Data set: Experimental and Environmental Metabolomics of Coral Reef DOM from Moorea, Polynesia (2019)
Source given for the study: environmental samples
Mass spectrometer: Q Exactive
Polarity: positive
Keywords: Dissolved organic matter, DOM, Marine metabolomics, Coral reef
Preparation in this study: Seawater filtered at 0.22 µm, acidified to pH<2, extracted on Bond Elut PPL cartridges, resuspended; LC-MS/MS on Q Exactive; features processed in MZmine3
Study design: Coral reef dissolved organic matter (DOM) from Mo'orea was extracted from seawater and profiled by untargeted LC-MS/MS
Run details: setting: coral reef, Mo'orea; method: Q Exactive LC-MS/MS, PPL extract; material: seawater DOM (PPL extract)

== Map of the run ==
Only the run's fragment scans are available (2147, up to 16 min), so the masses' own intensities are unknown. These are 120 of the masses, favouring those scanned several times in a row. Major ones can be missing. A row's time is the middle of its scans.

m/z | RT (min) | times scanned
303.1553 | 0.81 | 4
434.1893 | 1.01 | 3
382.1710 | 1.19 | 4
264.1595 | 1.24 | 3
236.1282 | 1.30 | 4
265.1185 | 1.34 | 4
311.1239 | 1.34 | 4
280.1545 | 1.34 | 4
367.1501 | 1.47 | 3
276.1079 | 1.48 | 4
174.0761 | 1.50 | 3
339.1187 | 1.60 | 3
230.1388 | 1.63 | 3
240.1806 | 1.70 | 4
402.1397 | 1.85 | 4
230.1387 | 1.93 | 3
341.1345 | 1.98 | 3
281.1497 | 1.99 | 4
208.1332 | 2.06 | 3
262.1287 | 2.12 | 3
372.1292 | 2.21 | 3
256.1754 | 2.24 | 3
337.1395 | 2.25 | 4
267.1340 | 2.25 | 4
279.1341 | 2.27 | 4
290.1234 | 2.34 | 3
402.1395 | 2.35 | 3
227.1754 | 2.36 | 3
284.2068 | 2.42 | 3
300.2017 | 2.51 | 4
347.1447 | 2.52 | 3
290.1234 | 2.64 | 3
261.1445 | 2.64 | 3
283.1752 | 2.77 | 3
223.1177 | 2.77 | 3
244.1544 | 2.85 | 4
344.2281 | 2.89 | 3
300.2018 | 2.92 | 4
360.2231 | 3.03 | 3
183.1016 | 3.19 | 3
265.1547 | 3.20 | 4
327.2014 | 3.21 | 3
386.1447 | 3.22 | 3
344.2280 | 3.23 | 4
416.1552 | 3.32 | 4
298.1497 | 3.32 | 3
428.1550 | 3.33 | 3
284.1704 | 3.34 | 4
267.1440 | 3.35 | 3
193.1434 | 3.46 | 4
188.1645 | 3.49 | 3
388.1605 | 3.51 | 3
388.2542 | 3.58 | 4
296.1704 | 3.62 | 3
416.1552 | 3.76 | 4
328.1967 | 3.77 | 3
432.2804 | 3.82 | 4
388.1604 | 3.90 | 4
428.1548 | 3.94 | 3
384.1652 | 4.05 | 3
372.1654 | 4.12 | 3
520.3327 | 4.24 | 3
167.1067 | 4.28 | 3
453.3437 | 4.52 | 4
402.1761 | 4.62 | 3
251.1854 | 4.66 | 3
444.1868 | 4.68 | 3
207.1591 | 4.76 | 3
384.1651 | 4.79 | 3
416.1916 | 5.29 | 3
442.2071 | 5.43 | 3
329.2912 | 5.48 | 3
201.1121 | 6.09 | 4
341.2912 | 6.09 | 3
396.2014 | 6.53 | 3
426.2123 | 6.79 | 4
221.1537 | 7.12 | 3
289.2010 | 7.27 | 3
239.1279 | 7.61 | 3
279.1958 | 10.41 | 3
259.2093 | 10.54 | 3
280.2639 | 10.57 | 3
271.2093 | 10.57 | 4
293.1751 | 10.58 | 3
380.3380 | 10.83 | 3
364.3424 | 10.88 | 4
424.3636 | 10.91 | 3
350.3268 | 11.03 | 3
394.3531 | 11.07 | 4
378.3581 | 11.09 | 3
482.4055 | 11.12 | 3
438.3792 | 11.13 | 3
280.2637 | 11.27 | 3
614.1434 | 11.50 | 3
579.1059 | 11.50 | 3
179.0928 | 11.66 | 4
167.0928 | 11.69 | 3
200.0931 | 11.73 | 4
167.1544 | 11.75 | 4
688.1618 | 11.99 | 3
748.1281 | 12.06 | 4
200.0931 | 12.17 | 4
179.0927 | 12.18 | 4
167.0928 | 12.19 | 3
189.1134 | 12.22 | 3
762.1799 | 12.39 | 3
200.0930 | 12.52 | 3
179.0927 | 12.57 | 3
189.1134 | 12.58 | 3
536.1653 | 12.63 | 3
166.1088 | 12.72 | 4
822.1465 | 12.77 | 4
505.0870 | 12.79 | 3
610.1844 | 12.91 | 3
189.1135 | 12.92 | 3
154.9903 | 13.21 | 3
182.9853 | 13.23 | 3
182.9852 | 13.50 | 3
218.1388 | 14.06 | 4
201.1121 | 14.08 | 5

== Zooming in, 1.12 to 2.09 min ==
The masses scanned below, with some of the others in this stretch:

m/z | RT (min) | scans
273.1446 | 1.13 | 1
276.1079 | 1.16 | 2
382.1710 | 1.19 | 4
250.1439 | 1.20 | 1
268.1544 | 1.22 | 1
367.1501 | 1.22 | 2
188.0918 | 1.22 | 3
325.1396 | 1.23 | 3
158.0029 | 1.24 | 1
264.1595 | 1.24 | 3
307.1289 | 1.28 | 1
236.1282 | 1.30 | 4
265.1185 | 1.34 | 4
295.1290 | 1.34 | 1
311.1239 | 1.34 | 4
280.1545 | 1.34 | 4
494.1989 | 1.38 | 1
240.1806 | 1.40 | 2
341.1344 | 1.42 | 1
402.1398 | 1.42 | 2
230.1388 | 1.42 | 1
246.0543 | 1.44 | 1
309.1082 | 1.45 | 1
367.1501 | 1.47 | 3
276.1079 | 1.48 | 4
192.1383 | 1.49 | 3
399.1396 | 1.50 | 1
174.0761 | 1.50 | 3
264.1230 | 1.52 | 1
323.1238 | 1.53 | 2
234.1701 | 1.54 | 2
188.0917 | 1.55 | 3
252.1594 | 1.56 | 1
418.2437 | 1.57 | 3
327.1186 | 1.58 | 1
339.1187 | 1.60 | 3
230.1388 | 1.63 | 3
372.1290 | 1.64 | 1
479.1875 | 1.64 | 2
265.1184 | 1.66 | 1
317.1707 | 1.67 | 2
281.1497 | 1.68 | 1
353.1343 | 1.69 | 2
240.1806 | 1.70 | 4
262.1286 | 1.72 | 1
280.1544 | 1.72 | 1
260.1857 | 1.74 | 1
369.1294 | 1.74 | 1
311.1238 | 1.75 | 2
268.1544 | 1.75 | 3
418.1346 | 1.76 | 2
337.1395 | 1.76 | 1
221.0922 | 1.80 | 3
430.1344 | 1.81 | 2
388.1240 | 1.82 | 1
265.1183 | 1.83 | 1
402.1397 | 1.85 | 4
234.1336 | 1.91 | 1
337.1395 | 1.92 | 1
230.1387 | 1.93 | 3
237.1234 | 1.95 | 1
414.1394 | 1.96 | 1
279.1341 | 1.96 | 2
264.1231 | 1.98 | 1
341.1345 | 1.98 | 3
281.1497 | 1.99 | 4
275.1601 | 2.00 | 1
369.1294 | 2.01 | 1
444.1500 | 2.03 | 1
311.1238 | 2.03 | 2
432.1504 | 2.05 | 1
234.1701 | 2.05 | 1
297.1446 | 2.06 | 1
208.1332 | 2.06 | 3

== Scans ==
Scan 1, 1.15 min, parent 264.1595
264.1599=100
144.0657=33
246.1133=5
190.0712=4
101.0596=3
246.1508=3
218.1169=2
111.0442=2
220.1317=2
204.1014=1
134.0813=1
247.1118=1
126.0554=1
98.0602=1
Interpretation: Composition C15H22NO3+; not identified further.
Peak formulas, by exact mass:
264.1599 C15H22NO3+ (precursor)
218.1169 C13H16NO2+ loss of C2H6O
204.1014 C12H14NO2+ loss of C3H8O
144.0657 C6H10NO3+
134.0813 C5H12NO3+
111.0442 C6H7O2+
101.0596 C5H9O2+

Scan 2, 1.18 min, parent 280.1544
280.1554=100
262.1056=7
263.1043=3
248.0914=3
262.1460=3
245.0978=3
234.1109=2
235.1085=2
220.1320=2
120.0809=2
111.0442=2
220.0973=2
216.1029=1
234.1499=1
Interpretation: Ion formula probably C15H22NO4+.
Peak formulas, by exact mass:
280.1554 C15H22NO4+ (precursor)
234.1499 C14H20NO2+ loss of CH2O2
220.0973 C12H14NO3+ loss of C3H8O
216.1029 C13H14NO2+
120.0809 C8H10N+
111.0442 C6H7O2+

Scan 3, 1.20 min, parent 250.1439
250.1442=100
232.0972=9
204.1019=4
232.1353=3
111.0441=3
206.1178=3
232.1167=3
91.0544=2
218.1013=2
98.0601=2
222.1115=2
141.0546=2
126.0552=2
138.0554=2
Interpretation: Composition C14H20NO3+; not identified further.
Peak formulas, by exact mass:
250.1442 C14H20NO3+ (precursor)
206.1178 C12H16NO2+ loss of C2H4O
204.1019 C12H14NO2+ loss of C2H6O
141.0546 C7H9O3+
138.0554 C7H8NO2+
126.0552 C6H8NO2+
111.0441 C6H7O2+
98.0601 C5H8NO+
91.0544 C7H7+

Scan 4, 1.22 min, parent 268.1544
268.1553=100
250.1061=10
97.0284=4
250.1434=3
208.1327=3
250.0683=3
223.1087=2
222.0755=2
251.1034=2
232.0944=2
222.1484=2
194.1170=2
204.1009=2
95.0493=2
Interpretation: Ion formula probably C14H22NO4+.
Peak formulas, by exact mass:
268.1553 C14H22NO4+ (precursor)
250.1434 C14H20NO3+ loss of H2O
222.1484 C13H20NO2+ loss of CH2O2
208.1327 C12H18NO2+ loss of C2H4O2
194.1170 C11H16NO2+ loss of C3H6O2
97.0284 C5H5O2+
95.0493 C6H7O+

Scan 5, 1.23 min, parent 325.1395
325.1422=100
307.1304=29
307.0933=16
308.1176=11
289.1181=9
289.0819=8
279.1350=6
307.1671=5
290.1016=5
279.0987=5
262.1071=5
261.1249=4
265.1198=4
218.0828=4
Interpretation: Losses from the precursor: H2O + NH3 to 290.1016, 2 H2O to 289.1181, CH2O2 to 279.1350, C2H6O to 279.0987. Formula: undetermined. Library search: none.

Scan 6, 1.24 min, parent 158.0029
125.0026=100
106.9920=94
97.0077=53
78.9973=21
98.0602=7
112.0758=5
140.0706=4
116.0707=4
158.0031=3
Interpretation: Formula: undetermined. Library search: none.

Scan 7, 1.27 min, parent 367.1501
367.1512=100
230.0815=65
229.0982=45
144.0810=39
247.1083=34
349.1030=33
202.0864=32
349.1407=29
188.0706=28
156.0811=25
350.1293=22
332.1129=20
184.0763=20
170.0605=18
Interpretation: Losses from the precursor: H2O to 349.1407, H2O + NH3 to 332.1129. Fragments with one fitting formula: 156.0811 C11H10N+, 144.0810 C10H10N+. Formula: undetermined. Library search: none.

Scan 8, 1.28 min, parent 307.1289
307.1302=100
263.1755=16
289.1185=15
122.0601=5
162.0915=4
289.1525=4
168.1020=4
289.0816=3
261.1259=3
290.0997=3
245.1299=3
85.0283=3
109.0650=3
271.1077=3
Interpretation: Ion formula probably C15H19N2O5+. May be an in-source fragment.
Peak formulas, by exact mass:
307.1302 C15H19N2O5+ (precursor)
289.1185 C15H17N2O4+ loss of H2O
271.1077 C15H15N2O3+ loss of 2 H2O
168.1020 C9H14NO2+
162.0915 C10H12NO+
122.0601 C7H8NO+
109.0650 C7H9O+
85.0283 C4H5O2+

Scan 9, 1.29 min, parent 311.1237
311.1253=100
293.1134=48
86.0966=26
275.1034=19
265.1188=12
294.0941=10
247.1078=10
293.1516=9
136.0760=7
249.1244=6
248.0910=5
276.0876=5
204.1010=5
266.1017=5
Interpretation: C14H19N2O6+; most likely C14H18N2O6 as [M+H]+. No structure assigned.
Peak formulas, by exact mass:
311.1253 C14H19N2O6+ (precursor)
293.1134 C14H17N2O5+ loss of H2O
276.0876 C14H14NO5+ loss of H2O + NH3
275.1034 C14H15N2O4+ loss of 2 H2O
266.1017 C13H16NO5+ loss of CH3NO
265.1188 C13H17N2O4+ loss of CH2O2
249.1244 C13H17N2O3+ loss of CH2O3
248.0910 C13H14NO4+ loss of CH5NO2
247.1078 C13H15N2O3+ loss of CH2O2 + H2O
136.0760 C8H10NO+
86.0966 C5H12N+

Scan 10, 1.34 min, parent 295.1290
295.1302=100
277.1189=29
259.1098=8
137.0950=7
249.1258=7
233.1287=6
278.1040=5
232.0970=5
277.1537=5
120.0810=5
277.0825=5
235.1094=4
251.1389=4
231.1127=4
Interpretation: Composition C14H19N2O5+; not identified further.
Peak formulas, by exact mass:
295.1302 C14H19N2O5+ (precursor)
277.1189 C14H17N2O4+ loss of H2O
251.1389 C13H19N2O3+ loss of CO2
233.1287 C13H17N2O2+ loss of CH2O3
232.0970 C13H14NO3+ loss of CH5NO2
231.1127 C13H15N2O2+ loss of CH2O2 + H2O
120.0810 C8H10N+

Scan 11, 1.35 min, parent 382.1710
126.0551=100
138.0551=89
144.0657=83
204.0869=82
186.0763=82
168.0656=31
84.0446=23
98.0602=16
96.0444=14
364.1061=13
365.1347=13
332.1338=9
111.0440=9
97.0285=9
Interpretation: C15H28NO10+; most likely C15H27NO10 as [M+H]+. No structure assigned.
Peak formulas, by exact mass:
332.1338 C14H22NO8+
204.0869 C8H14NO5+
186.0763 C8H12NO4+
168.0656 C8H10NO3+
144.0657 C6H10NO3+
138.0551 C7H8NO2+
126.0551 C6H8NO2+
111.0440 C6H7O2+
98.0602 C5H8NO+
97.0285 C5H5O2+
96.0444 C5H6NO+
84.0446 C4H6NO+

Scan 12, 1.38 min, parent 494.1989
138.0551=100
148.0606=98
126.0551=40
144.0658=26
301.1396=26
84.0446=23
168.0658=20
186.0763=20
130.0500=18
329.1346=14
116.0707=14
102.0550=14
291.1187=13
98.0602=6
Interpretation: Tentatively CC(=O)NC1C(O)OC(CO)C(O)C1OC(C)C(=O)NC(C)C(=O)NC(CCC(=O)O)C(=O)O or a related isomer (C19H31N3O12, [M+H]+).
Peak formulas, by exact mass:
329.1346 C14H21N2O7+
301.1396 C13H21N2O6+
291.1187 C11H19N2O7+
186.0763 C8H12NO4+
168.0658 C8H10NO3+
148.0606 C5H10NO4+
144.0658 C6H10NO3+
138.0551 C7H8NO2+
130.0500 C5H8NO3+
126.0551 C6H8NO2+
116.0707 C5H10NO2+
102.0550 C4H8NO2+
98.0602 C5H8NO+
84.0446 C4H6NO+

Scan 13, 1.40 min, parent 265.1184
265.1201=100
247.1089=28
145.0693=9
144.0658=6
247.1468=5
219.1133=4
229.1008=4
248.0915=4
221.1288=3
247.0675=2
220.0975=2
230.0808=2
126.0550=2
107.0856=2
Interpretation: Losses from the precursor: NH3 to 248.0915, H2O to 247.1089, CO2 to 221.1288, CH2O2 to 219.1133. Fragments with one fitting formula: 144.0658 C6H10NO3+, 126.0550 C6H8NO2+, 107.0856 C8H11+. Formula: undetermined. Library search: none.

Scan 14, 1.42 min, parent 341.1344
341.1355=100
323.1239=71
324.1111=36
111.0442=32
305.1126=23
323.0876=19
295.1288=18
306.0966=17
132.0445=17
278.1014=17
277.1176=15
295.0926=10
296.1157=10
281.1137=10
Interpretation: Composition C15H21N2O7+; not identified further.
Peak formulas, by exact mass:
341.1355 C15H21N2O7+ (precursor)
323.1239 C15H19N2O6+ loss of H2O
306.0966 C15H16NO6+ loss of H2O + NH3
305.1126 C15H17N2O5+ loss of 2 H2O
295.1288 C14H19N2O5+ loss of CH2O2
295.0926 C13H15N2O6+ loss of C2H6O
281.1137 C13H17N2O5+ loss of C2H4O2
277.1176 C14H17N2O4+ loss of CH2O2 + H2O
132.0445 C8H6NO+
111.0442 C6H7O2+

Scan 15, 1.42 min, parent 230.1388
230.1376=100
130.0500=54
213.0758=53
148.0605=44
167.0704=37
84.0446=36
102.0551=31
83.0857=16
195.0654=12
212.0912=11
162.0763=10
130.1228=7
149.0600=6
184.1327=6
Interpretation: Tentatively 2-(cyclohexylamino)pentanedioic acid, O=C(O)CCC(NC1CCCCC1)C(=O)O or a related isomer (C11H19NO4, [M+H]+).
Peak formulas, by exact mass:
230.1376 C11H20NO4+ (precursor)
184.1327 C10H18NO2+ loss of CH2O2
167.0704 C9H11O3+
162.0763 C6H12NO4+ loss of C5H8
149.0600 C9H9O2+
148.0605 C5H10NO4+ loss of C6H10
130.1228 C7H16NO+
130.0500 C5H8NO3+
102.0551 C4H8NO2+
84.0446 C4H6NO+
83.0857 C6H11+
Chance of each structure for C11H19NO4 [M+H]+:
2-(cyclohexylamino)pentanedioic acid, O=C(O)CCC(NC1CCCCC1)C(=O)O: 0.18
other: 0.82

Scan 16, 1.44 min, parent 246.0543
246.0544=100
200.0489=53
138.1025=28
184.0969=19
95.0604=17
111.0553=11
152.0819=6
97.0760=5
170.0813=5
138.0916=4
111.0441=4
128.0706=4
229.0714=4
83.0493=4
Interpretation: Ion formula probably C8H12N3O4S+.
Peak formulas, by exact mass:
246.0544 C8H12N3O4S+ (precursor)
200.0489 C7H10N3O2S+ loss of CH2O2
170.0813 C8H12NO3+ loss of N2OS
152.0819 C7H10N3O+ loss of CH2O3S
138.1025 C7H12N3+
128.0706 C6H10NO2+
111.0553 C5H7N2O+
111.0441 C6H7O2+
97.0760 C5H9N2+
95.0604 C5H7N2+
83.0493 C5H7O+

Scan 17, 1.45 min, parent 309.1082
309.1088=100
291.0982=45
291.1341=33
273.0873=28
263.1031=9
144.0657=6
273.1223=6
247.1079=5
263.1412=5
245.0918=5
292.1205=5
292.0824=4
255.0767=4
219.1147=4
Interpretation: Composition C14H17N2O6+; not identified further.
Peak formulas, by exact mass:
309.1088 C14H17N2O6+ (precursor)
292.0824 C14H14NO6+ loss of NH3
291.0982 C14H15N2O5+ loss of H2O
273.0873 C14H13N2O4+ loss of 2 H2O
263.1031 C13H15N2O4+ loss of CH2O2
255.0767 C14H11N2O3+ loss of 3 H2O
247.1079 C13H15N2O3+ loss of CH2O3
245.0918 C13H13N2O3+ loss of CH2O2 + H2O
144.0657 C6H10NO3+

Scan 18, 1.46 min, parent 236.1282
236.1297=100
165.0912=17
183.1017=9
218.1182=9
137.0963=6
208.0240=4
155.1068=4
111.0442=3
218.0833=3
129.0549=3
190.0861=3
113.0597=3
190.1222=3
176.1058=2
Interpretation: Composition C13H18NO3+; not identified further.
Peak formulas, by exact mass:
236.1297 C13H18NO3+ (precursor)
218.1182 C13H16NO2+ loss of H2O
190.1222 C12H16NO+ loss of CH2O2
190.0861 C11H12NO2+ loss of C2H6O
183.1017 C10H15O3+ loss of C3H3N
165.0912 C10H13O2+ loss of C3H5NO
155.1068 C9H15O2+ loss of C4H3NO
137.0963 C9H13O+ loss of C4H5NO2
129.0549 C6H9O3+
113.0597 C6H9O2+
111.0442 C6H7O2+

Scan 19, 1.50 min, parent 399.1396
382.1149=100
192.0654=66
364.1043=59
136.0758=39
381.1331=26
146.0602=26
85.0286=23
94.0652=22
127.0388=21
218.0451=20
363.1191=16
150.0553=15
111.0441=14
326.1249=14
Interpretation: Losses from the precursor: 2 H2O to 363.1191. Fragments with one fitting formula: 136.0758 C8H10NO+, 127.0388 C6H7O3+, 111.0441 C6H7O2+, 94.0652 C6H8N+, 85.0286 C4H5O2+. Ranked ion formulas (unconfirmed): C18H27N2O4S2+ 0.35. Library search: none.

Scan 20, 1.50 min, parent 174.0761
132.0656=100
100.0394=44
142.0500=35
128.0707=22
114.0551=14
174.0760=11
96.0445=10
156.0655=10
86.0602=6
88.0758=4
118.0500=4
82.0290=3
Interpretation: C7H12NO4+; most likely C7H11NO4 as [M+H]+. No structure assigned.
Peak formulas, by exact mass:
174.0760 C7H12NO4+ (precursor)
156.0655 C7H10NO3+ loss of H2O
142.0500 C6H8NO3+ loss of CH4O
132.0656 C5H10NO3+ loss of C2H2O
128.0707 C6H10NO2+ loss of CH2O2
114.0551 C5H8NO2+ loss of C2H4O2
100.0394 C4H6NO2+ loss of C3H6O2
96.0445 C5H6NO+ loss of C2H6O3
88.0758 C4H10NO+ loss of C3H2O3
86.0602 C4H8NO+ loss of C3H4O3

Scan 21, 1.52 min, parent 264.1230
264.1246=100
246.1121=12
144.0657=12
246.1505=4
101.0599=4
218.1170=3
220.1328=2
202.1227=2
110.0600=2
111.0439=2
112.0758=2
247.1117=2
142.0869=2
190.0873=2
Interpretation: Composition C14H18NO4+; not identified further.
Peak formulas, by exact mass:
264.1246 C14H18NO4+ (precursor)
246.1121 C14H16NO3+ loss of H2O
220.1328 C13H18NO2+ loss of CO2
218.1170 C13H16NO2+ loss of CH2O2
202.1227 C13H16NO+ loss of CH2O3
190.0873 C11H12NO2+ loss of C3H6O2
144.0657 C6H10NO3+
142.0869 C7H12NO2+
112.0758 C6H10NO+
111.0439 C6H7O2+
110.0600 C6H8NO+
101.0599 C5H9O2+

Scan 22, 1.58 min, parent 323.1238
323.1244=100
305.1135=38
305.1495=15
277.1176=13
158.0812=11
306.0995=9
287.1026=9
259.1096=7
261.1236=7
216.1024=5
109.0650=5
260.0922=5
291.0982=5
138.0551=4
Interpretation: Composition C15H19N2O6+; not identified further.
Peak formulas, by exact mass:
323.1244 C15H19N2O6+ (precursor)
305.1135 C15H17N2O5+ loss of H2O
291.0982 C14H15N2O5+ loss of CH4O
287.1026 C15H15N2O4+ loss of 2 H2O
277.1176 C14H17N2O4+ loss of CH2O2
261.1236 C14H17N2O3+ loss of CH2O3
260.0922 C14H14NO4+ loss of CH5NO2
216.1024 C13H14NO2+
158.0812 C7H12NO3+
138.0551 C7H8NO2+
109.0650 C7H9O+

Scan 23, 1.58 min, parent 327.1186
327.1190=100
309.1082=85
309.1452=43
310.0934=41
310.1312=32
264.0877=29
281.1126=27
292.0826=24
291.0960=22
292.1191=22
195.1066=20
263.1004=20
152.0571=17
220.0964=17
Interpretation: Composition C14H19N2O7+; not identified further.
Peak formulas, by exact mass:
327.1190 C14H19N2O7+ (precursor)
310.0934 C14H16NO7+ loss of NH3
309.1082 C14H17N2O6+ loss of H2O
292.0826 C14H14NO6+ loss of H2O + NH3
281.1126 C13H17N2O5+ loss of CH2O2
264.0877 C13H14NO5+ loss of CH5NO2
220.0964 C12H14NO3+

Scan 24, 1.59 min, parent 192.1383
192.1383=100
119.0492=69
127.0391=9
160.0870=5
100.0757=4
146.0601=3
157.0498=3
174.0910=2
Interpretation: Composition C12H18NO+; not identified further.
Peak formulas, by exact mass:
192.1383 C12H18NO+ (precursor)
119.0492 C8H7O+ loss of C4H11N
100.0757 C5H10NO+ loss of C7H8

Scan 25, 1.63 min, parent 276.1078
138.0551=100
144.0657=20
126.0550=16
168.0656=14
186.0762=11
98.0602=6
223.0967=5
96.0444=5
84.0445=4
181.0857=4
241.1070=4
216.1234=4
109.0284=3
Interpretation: Composition C11H18NO7+; not identified further. Class: Organooxygen compounds.
Peak formulas, by exact mass:
186.0762 C8H12NO4+ loss of C3H6O3
168.0656 C8H10NO3+
144.0657 C6H10NO3+
138.0551 C7H8NO2+
126.0550 C6H8NO2+
98.0602 C5H8NO+
96.0444 C5H6NO+

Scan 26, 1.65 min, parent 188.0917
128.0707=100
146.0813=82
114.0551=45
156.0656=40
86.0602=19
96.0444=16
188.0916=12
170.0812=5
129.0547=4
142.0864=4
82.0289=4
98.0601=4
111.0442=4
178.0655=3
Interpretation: Composition C8H14NO4+; not identified further. Class: Organooxygen compounds.
Peak formulas, by exact mass:
188.0916 C8H14NO4+ (precursor)
170.0812 C8H12NO3+ loss of H2O
156.0656 C7H10NO3+ loss of CH4O
146.0813 C6H12NO3+ loss of C2H2O
142.0864 C7H12NO2+ loss of CH2O2
129.0547 C6H9O3+ loss of C2H5NO
128.0707 C6H10NO2+ loss of C2H4O2
114.0551 C5H8NO2+ loss of C3H6O2
96.0444 C5H6NO+ loss of C3H8O3
86.0602 C4H8NO+

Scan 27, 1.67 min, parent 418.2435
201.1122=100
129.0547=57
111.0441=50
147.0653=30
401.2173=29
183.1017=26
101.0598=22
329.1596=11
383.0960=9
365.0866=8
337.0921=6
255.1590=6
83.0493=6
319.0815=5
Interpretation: Composition C20H36NO8+; not identified further.
Peak formulas, by exact mass:
401.2173 C20H33O8+ loss of NH3
329.1596 C16H25O7+ loss of C4H11NO
255.1590 C14H23O4+
201.1122 C10H17O4+
183.1017 C10H15O3+
147.0653 C6H11O4+
129.0547 C6H9O3+
111.0441 C6H7O2+
101.0598 C5H9O2+
83.0493 C5H7O+

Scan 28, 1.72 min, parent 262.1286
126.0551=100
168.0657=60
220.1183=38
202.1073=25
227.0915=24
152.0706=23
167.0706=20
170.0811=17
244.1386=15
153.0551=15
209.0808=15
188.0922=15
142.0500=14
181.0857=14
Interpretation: Composition C11H20NO6+; not identified further.
Peak formulas, by exact mass:
227.0915 C11H15O5+ loss of H2O + NH3
220.1183 C9H18NO5+ loss of C2H2O
209.0808 C11H13O4+ loss of 2 H2O + NH3
202.1073 C9H16NO4+ loss of C2H4O2
188.0922 C8H14NO4+ loss of C3H6O2
181.0857 C10H13O3+
170.0811 C8H12NO3+ loss of C3H8O3
168.0657 C8H10NO3+
167.0706 C9H11O3+
153.0551 C8H9O3+
152.0706 C8H10NO2+
142.0500 C6H8NO3+
126.0551 C6H8NO2+

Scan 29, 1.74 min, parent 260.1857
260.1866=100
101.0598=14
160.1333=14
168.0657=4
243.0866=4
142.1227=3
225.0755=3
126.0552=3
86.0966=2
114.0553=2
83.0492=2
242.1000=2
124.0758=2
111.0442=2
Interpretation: Composition C13H26NO4+; not identified further.
Peak formulas, by exact mass:
260.1866 C13H26NO4+ (precursor)
160.1333 C8H18NO2+
142.1227 C8H16NO+
126.0552 C6H8NO2+
124.0758 C7H10NO+
114.0553 C5H8NO2+
111.0442 C6H7O2+
101.0598 C5H9O2+
86.0966 C5H12N+
83.0492 C5H7O+

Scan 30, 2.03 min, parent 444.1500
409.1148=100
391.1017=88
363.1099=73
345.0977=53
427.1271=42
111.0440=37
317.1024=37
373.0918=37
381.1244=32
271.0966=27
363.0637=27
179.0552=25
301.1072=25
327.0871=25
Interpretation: C19H26NO11+; most likely C19H22O11 as [M+NH4]+. No structure assigned.
Peak formulas, by exact mass:
391.1017 C19H19O9+ loss of 2 H2O + NH3
373.0918 C19H17O8+
345.0977 C18H17O7+
327.0871 C18H15O6+
317.1024 C17H17O6+
301.1072 C17H17O5+
271.0966 C16H15O4+
179.0552 C6H11O6+
111.0440 C6H7O2+

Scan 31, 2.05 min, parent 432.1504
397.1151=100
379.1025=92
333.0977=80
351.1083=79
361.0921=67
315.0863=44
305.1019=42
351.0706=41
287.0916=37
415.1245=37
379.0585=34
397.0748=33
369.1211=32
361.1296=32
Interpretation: Composition C18H26NO11+; not identified further.
Peak formulas, by exact mass:
415.1245 C18H23O11+ loss of NH3
379.1025 C18H19O9+ loss of 2 H2O + NH3
361.0921 C18H17O8+
351.1083 C17H19O8+
351.0706 C16H15O9+
333.0977 C17H17O7+
315.0863 C17H15O6+
305.1019 C16H17O6+
287.0916 C16H15O5+

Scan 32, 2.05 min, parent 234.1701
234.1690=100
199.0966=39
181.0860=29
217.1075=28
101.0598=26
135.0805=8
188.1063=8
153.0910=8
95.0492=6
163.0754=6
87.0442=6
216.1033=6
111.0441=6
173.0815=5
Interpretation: Composition C11H24NO4+; not identified further. This scan alone may not settle the call.

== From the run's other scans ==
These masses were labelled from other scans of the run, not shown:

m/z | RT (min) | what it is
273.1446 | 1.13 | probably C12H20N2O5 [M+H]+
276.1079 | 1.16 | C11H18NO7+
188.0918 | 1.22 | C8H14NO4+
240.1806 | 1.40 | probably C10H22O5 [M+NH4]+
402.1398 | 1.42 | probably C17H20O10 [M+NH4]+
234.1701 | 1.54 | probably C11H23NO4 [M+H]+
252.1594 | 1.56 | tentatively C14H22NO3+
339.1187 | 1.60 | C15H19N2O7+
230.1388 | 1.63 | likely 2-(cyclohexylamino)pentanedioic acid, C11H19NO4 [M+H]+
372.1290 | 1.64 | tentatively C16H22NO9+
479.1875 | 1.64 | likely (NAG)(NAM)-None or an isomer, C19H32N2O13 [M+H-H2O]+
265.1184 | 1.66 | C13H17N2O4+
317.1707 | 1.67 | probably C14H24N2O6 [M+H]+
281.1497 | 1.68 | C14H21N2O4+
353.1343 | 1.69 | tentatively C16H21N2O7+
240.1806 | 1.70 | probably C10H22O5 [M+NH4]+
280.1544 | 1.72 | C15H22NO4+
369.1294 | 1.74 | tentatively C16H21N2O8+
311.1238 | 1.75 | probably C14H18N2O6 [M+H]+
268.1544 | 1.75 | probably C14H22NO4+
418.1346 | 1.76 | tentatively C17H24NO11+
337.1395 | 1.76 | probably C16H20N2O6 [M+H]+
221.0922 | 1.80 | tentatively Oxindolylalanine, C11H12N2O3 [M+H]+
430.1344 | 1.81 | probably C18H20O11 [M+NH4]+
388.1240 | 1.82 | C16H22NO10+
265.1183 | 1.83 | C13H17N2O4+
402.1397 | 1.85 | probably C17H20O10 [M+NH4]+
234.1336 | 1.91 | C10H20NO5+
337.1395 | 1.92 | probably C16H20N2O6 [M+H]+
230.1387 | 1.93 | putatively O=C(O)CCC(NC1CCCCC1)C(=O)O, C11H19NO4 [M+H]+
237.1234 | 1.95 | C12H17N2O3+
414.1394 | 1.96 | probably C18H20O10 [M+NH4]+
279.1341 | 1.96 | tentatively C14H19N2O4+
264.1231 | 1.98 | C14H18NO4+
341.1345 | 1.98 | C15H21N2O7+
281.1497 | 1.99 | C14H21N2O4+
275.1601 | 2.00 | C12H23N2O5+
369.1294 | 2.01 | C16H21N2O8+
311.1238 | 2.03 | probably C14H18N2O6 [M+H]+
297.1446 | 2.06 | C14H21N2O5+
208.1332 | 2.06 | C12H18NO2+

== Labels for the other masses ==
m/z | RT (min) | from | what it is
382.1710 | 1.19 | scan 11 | probably C15H27NO10 [M+H]+
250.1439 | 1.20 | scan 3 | C14H20NO3+
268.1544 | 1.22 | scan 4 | tentatively C14H22NO4+
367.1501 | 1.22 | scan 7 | no label
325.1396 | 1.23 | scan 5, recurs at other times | no label (perhaps background, or a peak's tail)
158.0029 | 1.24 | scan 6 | no label
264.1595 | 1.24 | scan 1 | C15H22NO3+
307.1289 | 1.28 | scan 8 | tentatively C15H19N2O5+
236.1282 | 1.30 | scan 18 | C13H18NO3+
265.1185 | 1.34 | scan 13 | no label
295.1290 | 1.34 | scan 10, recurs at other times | C14H19N2O5+ (perhaps background, or a peak's tail)
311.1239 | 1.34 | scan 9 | probably C14H18N2O6 [M+H]+
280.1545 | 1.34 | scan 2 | tentatively C15H22NO4+
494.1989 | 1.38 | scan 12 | tentatively CC(=O)NC1C(O)OC(CO)C(O)C1OC(C)C(=O)NC(C)C(=O)NC(CCC(=O)O)C(=O)O or an isomer, C19H31N3O12 [M+H]+
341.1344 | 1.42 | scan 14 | C15H21N2O7+
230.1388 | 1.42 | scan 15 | tentatively 2-(cyclohexylamino)pentanedioic acid or an isomer, C11H19NO4 [M+H]+
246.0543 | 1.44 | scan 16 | tentatively C8H12N3O4S+
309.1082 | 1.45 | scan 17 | C14H17N2O6+
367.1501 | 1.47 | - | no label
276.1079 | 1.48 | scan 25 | C11H18NO7+
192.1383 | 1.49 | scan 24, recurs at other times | C12H18NO+ (perhaps background, or a peak's tail)
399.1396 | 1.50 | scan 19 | no label
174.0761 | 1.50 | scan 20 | probably C7H11NO4 [M+H]+
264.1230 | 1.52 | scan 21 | C14H18NO4+
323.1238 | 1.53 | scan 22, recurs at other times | C15H19N2O6+ (perhaps background, or a peak's tail)
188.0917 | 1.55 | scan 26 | C8H14NO4+
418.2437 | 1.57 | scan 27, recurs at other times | C20H36NO8+ (perhaps background, or a peak's tail)
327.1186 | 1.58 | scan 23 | C14H19N2O7+
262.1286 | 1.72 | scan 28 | C11H20NO6+
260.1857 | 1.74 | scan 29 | C13H26NO4+
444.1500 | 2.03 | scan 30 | probably C19H22O11 [M+NH4]+
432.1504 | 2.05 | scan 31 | C18H26NO11+
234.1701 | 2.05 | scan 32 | probably C11H24NO4+